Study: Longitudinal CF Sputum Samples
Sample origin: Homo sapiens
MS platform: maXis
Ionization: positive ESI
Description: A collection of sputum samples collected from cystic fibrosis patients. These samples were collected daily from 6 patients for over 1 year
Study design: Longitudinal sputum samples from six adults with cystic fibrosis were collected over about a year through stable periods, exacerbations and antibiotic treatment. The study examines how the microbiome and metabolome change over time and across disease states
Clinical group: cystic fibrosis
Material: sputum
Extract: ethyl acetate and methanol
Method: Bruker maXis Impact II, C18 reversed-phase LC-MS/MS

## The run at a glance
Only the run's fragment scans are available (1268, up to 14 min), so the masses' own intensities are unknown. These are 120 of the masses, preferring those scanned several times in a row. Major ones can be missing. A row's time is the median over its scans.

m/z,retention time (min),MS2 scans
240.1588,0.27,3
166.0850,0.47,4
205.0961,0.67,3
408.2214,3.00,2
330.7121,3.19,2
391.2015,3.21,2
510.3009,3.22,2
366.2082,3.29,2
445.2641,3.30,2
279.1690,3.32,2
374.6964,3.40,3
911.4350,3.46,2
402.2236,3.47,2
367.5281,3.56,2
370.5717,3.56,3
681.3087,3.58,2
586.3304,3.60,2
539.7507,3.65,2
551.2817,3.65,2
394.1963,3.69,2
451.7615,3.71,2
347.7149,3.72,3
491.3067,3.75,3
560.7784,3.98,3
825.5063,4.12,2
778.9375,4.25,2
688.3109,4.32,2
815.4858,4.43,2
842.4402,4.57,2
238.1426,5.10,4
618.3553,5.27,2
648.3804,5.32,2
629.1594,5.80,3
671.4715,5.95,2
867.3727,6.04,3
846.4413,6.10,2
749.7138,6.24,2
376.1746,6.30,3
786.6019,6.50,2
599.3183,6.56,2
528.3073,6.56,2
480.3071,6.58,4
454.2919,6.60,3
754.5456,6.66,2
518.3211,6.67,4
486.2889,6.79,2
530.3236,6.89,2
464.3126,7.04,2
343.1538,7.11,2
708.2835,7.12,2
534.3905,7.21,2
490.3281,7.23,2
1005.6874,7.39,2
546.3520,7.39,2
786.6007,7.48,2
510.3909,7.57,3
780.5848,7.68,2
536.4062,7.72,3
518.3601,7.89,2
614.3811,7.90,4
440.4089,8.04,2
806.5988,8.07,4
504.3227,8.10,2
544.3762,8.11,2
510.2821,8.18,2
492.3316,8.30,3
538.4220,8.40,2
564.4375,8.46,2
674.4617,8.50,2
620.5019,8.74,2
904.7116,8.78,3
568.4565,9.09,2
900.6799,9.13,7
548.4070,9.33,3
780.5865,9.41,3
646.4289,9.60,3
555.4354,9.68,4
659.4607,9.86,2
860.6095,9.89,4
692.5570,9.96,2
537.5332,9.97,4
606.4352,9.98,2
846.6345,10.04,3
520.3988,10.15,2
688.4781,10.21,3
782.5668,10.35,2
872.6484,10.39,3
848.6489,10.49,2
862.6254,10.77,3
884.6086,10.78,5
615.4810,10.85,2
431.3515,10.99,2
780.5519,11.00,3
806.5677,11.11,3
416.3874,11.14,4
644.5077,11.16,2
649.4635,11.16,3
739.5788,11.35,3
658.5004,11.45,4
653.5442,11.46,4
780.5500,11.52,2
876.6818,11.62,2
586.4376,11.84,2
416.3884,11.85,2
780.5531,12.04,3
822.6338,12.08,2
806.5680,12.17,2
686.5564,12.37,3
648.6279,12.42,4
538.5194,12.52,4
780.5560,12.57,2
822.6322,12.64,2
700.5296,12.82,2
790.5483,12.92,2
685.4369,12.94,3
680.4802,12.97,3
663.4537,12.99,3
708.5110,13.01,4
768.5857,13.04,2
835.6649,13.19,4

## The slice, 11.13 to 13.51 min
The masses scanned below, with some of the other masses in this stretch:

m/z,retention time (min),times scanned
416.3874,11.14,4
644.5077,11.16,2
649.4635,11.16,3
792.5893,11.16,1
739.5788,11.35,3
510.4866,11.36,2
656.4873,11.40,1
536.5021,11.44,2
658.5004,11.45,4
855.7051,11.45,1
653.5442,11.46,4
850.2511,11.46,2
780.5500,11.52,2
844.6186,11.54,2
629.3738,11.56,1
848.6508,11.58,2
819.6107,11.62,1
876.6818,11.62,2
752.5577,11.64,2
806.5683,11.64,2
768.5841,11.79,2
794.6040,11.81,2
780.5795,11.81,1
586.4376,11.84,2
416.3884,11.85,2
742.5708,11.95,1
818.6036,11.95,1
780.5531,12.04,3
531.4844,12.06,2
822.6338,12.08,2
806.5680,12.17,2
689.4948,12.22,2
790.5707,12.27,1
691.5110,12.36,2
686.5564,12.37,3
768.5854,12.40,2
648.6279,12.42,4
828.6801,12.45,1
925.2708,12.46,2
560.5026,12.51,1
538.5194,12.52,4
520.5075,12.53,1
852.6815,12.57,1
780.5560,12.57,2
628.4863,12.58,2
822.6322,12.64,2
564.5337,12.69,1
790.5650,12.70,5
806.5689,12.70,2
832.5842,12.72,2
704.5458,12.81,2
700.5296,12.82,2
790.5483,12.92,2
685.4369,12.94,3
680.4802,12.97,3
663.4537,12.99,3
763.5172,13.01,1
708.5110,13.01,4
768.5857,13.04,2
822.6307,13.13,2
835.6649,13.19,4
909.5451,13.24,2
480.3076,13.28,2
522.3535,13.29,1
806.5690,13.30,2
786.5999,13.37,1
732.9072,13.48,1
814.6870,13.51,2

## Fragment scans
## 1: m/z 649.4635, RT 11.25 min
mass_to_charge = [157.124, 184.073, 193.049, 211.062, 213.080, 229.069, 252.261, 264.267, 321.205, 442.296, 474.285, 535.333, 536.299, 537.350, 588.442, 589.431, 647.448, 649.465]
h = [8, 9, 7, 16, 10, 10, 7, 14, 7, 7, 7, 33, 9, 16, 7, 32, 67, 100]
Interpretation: Best ion formula, uncertain: C38H65O8+. This scan alone may not settle the call.

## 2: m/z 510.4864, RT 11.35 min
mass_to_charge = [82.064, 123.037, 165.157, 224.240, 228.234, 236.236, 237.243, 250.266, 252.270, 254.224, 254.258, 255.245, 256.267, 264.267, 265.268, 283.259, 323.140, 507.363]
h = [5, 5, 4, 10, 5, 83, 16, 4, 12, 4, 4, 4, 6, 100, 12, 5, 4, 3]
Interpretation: Tentatively the lipid Cer 32:1;O2 (C32H63NO3, [M+H]+). This scan alone may not settle the call.
Fragment ions:
264.267: C18H34N+
236.236: C16H30N+
82.064: C5H8N+

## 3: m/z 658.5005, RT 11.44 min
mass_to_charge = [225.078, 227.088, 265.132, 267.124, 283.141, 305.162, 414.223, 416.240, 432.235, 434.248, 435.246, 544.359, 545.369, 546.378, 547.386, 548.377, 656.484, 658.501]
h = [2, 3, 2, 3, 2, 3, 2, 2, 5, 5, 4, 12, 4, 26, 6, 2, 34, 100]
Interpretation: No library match. Candidate ion formulas, none certain: C40H68NO6+ 0.28.

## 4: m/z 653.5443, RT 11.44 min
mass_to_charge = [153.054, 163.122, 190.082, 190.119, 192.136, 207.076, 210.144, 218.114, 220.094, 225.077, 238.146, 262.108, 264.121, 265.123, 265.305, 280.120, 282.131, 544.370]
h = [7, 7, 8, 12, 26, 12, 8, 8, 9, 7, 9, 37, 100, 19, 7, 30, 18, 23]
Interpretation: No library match. Formula: undetermined. Low-mass fragments fit 163.122 C10H15N2+, 153.054 C8H9O3+.

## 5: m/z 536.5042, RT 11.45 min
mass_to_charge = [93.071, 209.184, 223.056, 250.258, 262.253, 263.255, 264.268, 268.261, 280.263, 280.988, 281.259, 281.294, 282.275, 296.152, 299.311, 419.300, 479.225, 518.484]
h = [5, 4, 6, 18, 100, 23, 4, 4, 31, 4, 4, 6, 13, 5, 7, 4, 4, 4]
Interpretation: Tentatively the lipid Cer 34:2;O2 (C34H65NO3, [M+H]+). This scan alone may not settle the call.
Fragment ions:
280.263: C18H34NO+
268.261: C17H34NO+
264.268: C18H34N+
262.253: C18H32N+

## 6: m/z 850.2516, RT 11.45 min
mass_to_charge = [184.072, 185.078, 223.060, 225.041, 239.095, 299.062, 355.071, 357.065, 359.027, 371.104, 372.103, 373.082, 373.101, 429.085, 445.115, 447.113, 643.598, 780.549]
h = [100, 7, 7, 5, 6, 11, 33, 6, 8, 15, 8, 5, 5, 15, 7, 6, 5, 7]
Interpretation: Reads as siloxane background ion. This scan alone may not settle the call.

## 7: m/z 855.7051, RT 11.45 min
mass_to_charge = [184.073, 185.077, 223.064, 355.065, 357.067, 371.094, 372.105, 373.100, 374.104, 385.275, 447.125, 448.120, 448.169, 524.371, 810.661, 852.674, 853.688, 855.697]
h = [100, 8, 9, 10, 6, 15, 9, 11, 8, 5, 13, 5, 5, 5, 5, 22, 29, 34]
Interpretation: Tentatively the lipid PC O-42:3 (C50H96NO7P, [M+H]+). What was isolated is the M+1 isotope of that ion.

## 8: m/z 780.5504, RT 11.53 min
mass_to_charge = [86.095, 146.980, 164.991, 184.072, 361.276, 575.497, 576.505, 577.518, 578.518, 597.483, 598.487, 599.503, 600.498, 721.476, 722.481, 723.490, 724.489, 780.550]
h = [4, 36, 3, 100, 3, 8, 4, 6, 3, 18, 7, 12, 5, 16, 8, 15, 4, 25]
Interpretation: Best ion formula, uncertain: C42H80NNaO8P+.
Fragment ions:
780.550: precursor
723.490: C39H73NaO8P+
721.476: C39H71NaO8P+
599.503: C39H67O4+
146.980: C2H5NaO4P+
86.095: C5H12N+

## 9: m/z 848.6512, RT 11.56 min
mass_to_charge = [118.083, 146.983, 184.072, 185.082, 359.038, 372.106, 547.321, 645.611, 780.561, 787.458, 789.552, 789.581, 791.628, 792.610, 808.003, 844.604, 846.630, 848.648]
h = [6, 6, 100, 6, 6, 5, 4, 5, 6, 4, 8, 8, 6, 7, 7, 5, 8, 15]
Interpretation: Likely the lipid PC O-42:6 (C50H90NO7P, [M+H]+).
Fragment ions:
848.648: precursor
791.628: C48H88O6P+
645.611: C43H81O3+
146.983: C4H4O4P+

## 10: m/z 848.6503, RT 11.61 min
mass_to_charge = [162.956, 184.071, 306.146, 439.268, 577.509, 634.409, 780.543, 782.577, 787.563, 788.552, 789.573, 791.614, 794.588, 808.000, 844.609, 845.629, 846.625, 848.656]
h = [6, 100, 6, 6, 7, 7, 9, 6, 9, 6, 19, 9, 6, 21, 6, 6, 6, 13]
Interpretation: Likely the lipid PC O-42:6 (C50H90NO7P, [M+H]+).
Fragment ions:
848.656: precursor
789.573: C47H82O7P+
782.577: C48H81NO5P+

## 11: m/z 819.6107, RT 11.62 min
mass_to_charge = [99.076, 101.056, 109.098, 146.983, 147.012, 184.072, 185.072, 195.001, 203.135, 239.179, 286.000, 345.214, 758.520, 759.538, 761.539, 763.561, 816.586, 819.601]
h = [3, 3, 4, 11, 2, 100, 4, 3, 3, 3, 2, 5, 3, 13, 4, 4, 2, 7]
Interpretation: Tentatively the lipid PC O-40:7 (C48H84NO7P, [M+H]+). What was isolated is the M+1 isotope of that ion.

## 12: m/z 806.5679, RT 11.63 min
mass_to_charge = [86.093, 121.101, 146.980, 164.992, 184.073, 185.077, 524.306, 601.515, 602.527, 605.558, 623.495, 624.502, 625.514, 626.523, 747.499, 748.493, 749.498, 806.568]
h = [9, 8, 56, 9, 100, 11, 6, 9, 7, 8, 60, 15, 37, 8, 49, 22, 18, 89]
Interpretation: Likely formula C46H80NO8P ([M+H]+, ion C46H81NO8P+).
Fragment ions:
806.568: precursor
749.498: C42H72NO8P+•
623.495: C34H72O7P+
602.527: C42H68NO+
601.515: C39H69O4+
121.101: C9H13+

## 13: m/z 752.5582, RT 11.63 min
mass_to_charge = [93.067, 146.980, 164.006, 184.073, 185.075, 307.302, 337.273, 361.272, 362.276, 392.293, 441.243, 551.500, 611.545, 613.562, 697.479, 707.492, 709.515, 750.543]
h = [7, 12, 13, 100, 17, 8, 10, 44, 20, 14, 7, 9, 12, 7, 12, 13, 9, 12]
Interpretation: Best ion formula, uncertain: C43H79NO7P+.
Fragment ions:
709.515: C41H74O7P+
611.545: C38H76O3P+
551.500: C35H67O4+
392.293: C27H38NO+
361.272: C23H37O3+
337.273: C21H37O3+

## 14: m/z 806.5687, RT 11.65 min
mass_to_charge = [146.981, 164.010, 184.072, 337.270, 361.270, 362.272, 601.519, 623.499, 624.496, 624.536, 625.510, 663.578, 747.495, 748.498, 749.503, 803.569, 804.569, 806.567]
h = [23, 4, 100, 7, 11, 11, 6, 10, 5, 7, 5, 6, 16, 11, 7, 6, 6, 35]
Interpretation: Likely formula C46H80NO8P ([M+H]+, ion C46H81NO8P+).
Fragment ions:
806.567: precursor
749.503: C43H74O8P+
748.498: C43H73O8P+•
747.495: C43H72O8P+
625.510: C34H74O7P+
361.270: C23H37O3+
337.270: C21H37O3+

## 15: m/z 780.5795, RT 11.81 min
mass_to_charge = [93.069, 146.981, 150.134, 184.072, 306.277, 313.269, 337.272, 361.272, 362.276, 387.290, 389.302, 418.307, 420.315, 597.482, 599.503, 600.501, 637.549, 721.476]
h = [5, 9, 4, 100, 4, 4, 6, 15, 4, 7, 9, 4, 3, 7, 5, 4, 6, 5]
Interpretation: Best ion formula, uncertain: C45H81NO7P+.

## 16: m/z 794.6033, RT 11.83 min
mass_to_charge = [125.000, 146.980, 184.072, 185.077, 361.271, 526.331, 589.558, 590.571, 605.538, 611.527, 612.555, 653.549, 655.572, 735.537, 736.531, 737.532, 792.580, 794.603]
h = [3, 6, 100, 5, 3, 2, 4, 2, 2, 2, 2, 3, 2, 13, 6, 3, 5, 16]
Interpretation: Likely formula C46H84NO7P ([M+H]+, ion C46H85NO7P+). This scan alone may not settle the call.

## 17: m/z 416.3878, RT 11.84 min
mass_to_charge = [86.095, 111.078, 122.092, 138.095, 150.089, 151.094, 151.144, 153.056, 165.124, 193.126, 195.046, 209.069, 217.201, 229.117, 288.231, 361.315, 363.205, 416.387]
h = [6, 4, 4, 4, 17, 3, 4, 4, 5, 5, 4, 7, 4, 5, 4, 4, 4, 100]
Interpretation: Best ion formula, uncertain: C28H50NO+. This scan alone may not settle the call.

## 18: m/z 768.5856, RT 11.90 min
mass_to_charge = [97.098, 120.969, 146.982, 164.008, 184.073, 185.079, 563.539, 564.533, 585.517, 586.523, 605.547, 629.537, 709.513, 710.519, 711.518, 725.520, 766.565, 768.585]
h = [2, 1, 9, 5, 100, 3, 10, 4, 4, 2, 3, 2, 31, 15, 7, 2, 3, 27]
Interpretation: Best ion formula, uncertain: C42H84NNaO7P+. This scan alone may not settle the call.
Fragment ions:
768.585: precursor
709.513: C39H75NaO7P+
164.008: C2H8NNaO4P+
146.982: C2H5NaO4P+

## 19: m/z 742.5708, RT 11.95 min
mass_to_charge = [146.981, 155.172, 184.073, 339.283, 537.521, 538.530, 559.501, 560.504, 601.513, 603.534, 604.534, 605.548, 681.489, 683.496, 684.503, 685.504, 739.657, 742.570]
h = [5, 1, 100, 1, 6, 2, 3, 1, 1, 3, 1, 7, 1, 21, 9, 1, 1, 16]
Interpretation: Likely the lipid PC O-34:3 (C42H80NO7P, [M+H]+).
Fragment ions:
742.570: precursor
683.496: C39H72O7P+
605.548: C39H73O4+
537.521: C35H69O3+

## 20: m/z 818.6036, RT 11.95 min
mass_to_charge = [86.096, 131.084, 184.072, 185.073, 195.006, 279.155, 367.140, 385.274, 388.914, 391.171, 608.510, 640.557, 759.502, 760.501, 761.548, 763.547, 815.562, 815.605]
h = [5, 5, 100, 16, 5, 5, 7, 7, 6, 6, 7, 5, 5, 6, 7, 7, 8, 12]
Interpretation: Likely the lipid PC O-40:7 (C48H84NO7P, [M+H]+).
Fragment ions:
131.084: C10H11+
86.096: C5H12N+

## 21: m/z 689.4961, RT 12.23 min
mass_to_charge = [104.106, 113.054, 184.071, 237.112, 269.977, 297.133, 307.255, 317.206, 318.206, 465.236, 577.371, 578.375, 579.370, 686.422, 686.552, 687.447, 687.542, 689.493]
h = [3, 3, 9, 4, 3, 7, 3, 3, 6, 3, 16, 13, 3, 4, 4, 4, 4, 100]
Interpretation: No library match. Formula: undetermined. Low-mass fragments fit 104.106 C5H14NO+.

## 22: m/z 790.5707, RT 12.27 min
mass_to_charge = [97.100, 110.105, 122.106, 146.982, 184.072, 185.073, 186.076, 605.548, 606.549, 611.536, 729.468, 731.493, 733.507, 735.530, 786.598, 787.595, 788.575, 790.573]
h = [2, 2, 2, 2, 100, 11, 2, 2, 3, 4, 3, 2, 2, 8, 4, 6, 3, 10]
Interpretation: ether phosphatidylcholine; PC O-38:7; C46H80NO7P; [M+H]+. Only the total of carbons and double bonds is known.
Fragment ions:
790.573: precursor
735.530: C43H76O7P+

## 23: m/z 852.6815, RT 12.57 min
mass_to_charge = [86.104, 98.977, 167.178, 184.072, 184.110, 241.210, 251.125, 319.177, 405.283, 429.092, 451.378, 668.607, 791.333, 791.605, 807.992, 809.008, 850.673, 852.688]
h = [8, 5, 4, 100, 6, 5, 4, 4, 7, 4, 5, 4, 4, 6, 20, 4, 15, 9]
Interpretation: Lipid: PC O-42:4 (C50H94NO7P, [M+H]+).
Fragment ions:
852.688: precursor
184.110: C13H14N+

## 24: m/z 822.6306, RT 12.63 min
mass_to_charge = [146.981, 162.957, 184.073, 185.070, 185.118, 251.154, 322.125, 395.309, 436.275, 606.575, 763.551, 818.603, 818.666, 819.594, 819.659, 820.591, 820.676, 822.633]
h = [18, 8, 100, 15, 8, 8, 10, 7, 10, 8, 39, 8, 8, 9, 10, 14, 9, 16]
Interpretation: Tentatively the lipid PC O-40:5 (C48H88NO7P, [M+H]+). This scan alone may not settle the call.
Fragment ions:
822.633: precursor
606.575: C39H76NO3+

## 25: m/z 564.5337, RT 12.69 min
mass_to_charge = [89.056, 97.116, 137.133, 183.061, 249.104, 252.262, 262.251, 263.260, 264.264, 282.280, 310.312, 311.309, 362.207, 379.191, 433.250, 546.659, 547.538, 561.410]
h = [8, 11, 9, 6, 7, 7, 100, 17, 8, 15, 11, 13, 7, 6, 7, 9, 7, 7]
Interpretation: [M+H]+ of Cer 36:2;O2, C36H69NO3.
Fragment ions:
262.251: C18H32N+

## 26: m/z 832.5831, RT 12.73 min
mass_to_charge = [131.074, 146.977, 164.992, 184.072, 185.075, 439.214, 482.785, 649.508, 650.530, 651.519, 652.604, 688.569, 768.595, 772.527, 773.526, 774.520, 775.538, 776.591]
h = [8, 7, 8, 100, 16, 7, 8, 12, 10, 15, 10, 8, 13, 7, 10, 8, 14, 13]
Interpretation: Likely formula C48H82NO8P ([M+H]+, ion C48H83NO8P+). Likely class: Glycerophospholipids.
Fragment ions:
776.591: C46H83NO6P+
773.526: C45H76NO7P+•
772.527: C45H75NO7P+

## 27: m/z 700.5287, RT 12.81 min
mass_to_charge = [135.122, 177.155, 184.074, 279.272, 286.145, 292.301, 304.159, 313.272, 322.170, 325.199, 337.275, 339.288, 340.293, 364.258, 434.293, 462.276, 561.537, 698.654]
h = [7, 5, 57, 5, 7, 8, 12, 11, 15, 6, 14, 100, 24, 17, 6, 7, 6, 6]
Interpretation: Composition C39H75NO7P+; not identified further. Likely class: Glycerophospholipids.
Fragment ions:
364.258: C18H39NO4P+
339.288: C21H39O3+
337.275: C24H35N+•
313.272: C19H37O3+

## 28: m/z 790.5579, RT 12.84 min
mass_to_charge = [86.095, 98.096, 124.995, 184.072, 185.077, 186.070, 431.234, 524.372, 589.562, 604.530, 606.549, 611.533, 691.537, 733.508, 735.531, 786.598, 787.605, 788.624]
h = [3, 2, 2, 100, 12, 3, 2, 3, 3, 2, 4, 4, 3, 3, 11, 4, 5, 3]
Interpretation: Likely formula C42H80NO10P ([M+H]+, ion C42H81NO10P+). Likely class: Glycerophospholipids.

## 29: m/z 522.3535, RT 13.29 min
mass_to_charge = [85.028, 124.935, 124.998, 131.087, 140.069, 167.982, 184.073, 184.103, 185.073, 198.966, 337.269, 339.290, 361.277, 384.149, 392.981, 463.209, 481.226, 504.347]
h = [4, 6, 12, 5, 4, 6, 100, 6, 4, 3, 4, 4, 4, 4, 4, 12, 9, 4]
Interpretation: Composition C26H53NO7P+; not identified further. Likely class: Glycerophospholipids.
Fragment ions:
124.998: C2H6O4P+
85.028: C4H5O2+

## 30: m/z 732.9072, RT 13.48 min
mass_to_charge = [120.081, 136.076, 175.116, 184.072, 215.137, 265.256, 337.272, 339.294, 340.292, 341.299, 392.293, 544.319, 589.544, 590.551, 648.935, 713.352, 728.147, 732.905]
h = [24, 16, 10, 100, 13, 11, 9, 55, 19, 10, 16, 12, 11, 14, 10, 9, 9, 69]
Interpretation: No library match. Formula: undetermined. Low-mass fragments fit 120.081 C8H10N+.

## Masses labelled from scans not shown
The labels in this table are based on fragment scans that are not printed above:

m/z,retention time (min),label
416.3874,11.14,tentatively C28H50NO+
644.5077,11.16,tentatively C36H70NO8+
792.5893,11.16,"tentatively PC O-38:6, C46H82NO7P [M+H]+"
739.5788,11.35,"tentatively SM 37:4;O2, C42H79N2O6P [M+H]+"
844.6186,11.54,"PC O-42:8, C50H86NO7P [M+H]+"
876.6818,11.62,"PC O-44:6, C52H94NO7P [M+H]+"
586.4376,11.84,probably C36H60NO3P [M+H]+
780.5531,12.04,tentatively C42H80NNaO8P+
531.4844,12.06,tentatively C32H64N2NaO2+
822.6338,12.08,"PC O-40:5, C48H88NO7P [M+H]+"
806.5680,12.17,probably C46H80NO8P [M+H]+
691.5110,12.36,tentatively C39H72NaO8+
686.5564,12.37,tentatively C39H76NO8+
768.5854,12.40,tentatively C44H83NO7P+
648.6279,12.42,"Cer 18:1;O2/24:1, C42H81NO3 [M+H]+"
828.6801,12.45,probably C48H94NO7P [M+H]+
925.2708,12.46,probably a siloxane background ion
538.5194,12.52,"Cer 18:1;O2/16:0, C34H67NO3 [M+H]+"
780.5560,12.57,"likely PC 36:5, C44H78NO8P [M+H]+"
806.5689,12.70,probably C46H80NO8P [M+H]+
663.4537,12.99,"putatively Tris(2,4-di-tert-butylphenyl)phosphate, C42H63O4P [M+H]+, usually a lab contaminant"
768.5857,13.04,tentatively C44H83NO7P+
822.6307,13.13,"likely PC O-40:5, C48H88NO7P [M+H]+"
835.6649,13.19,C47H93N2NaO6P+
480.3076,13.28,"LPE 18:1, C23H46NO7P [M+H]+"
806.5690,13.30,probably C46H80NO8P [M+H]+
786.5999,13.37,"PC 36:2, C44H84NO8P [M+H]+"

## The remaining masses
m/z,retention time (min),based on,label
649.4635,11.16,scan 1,tentatively C38H65O8+
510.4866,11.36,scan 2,"tentatively Cer 32:1;O2, C32H63NO3 [M+H]+"
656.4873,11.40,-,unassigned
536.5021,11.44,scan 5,"tentatively Cer 34:2;O2, C34H65NO3 [M+H]+"
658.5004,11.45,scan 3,unassigned
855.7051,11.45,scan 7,perhaps an isotope peak of C50H97NO7P+
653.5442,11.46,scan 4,unassigned
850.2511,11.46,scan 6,probably a siloxane background ion
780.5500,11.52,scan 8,tentatively C42H80NNaO8P+
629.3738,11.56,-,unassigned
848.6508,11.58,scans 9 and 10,"likely PC O-42:6, C50H90NO7P [M+H]+"
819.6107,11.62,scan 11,perhaps an isotope peak of C48H85NO7P+
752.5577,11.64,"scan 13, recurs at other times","tentatively C43H79NO7P+ (perhaps background, or a peak's tail)"
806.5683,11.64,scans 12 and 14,probably C46H80NO8P [M+H]+
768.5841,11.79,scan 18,tentatively C42H84NNaO7P+
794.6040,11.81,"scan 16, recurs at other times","probably C46H84NO7P [M+H]+ (perhaps background, or a peak's tail)"
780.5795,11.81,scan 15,perhaps an isotope peak of C45H81NO7P+
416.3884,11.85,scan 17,tentatively C28H50NO+
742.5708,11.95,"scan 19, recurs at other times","likely PC O-34:3, C42H80NO7P [M+H]+ (perhaps background, or a peak's tail)"
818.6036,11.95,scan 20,"likely PC O-40:7, C48H84NO7P [M+H]+"
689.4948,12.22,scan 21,unassigned
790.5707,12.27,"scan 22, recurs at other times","PC O-38:7, C46H80NO7P [M+H]+ (perhaps background, or a peak's tail)"
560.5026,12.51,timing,probably [M+Na]+ of the molecule that gives 538.5194 (Cer 18:1;O2/16:0)
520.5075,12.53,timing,probably [M+H-H2O]+ of the molecule that gives 538.5194 (Cer 18:1;O2/16:0)
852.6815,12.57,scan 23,"PC O-42:4, C50H94NO7P [M+H]+"
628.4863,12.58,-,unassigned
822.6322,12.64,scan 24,"tentatively PC O-40:5, C48H88NO7P [M+H]+"
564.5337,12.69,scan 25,"Cer 36:2;O2, C36H69NO3 [M+H]+"
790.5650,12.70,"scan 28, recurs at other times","probably C42H80NO10P [M+H]+ (perhaps background, or a peak's tail)"
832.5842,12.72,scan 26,probably C48H82NO8P [M+H]+
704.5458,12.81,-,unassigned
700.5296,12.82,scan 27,C39H75NO7P+
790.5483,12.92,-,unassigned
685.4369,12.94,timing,"probably [M+Na]+ of the molecule that gives 663.4537 (putatively Tris(2,4-di-tert-butylphenyl)phosphate), usually a lab contaminant"
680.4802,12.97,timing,"probably [M+NH4]+ of the molecule that gives 663.4537 (putatively Tris(2,4-di-tert-butylphenyl)phosphate), usually a lab contaminant"
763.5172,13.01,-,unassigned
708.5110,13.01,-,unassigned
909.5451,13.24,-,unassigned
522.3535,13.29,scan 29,C26H53NO7P+
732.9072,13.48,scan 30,unassigned
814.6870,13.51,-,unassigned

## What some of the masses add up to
- At 12.52 min, 3 masses probably come from one molecule, Cer 18:1;O2/16:0 (C34H67NO3): 538.5194 [M+H]+, 560.5026 [M+Na]+ and 520.5075 [M+H-H2O]+.
- At 12.99 min, 3 masses probably come from one molecule, putatively Tris(2,4-di-tert-butylphenyl)phosphate (C42H63O4P), usually a lab contaminant: 663.4537 [M+H]+, 685.4369 [M+Na]+ and 680.4802 [M+NH4]+.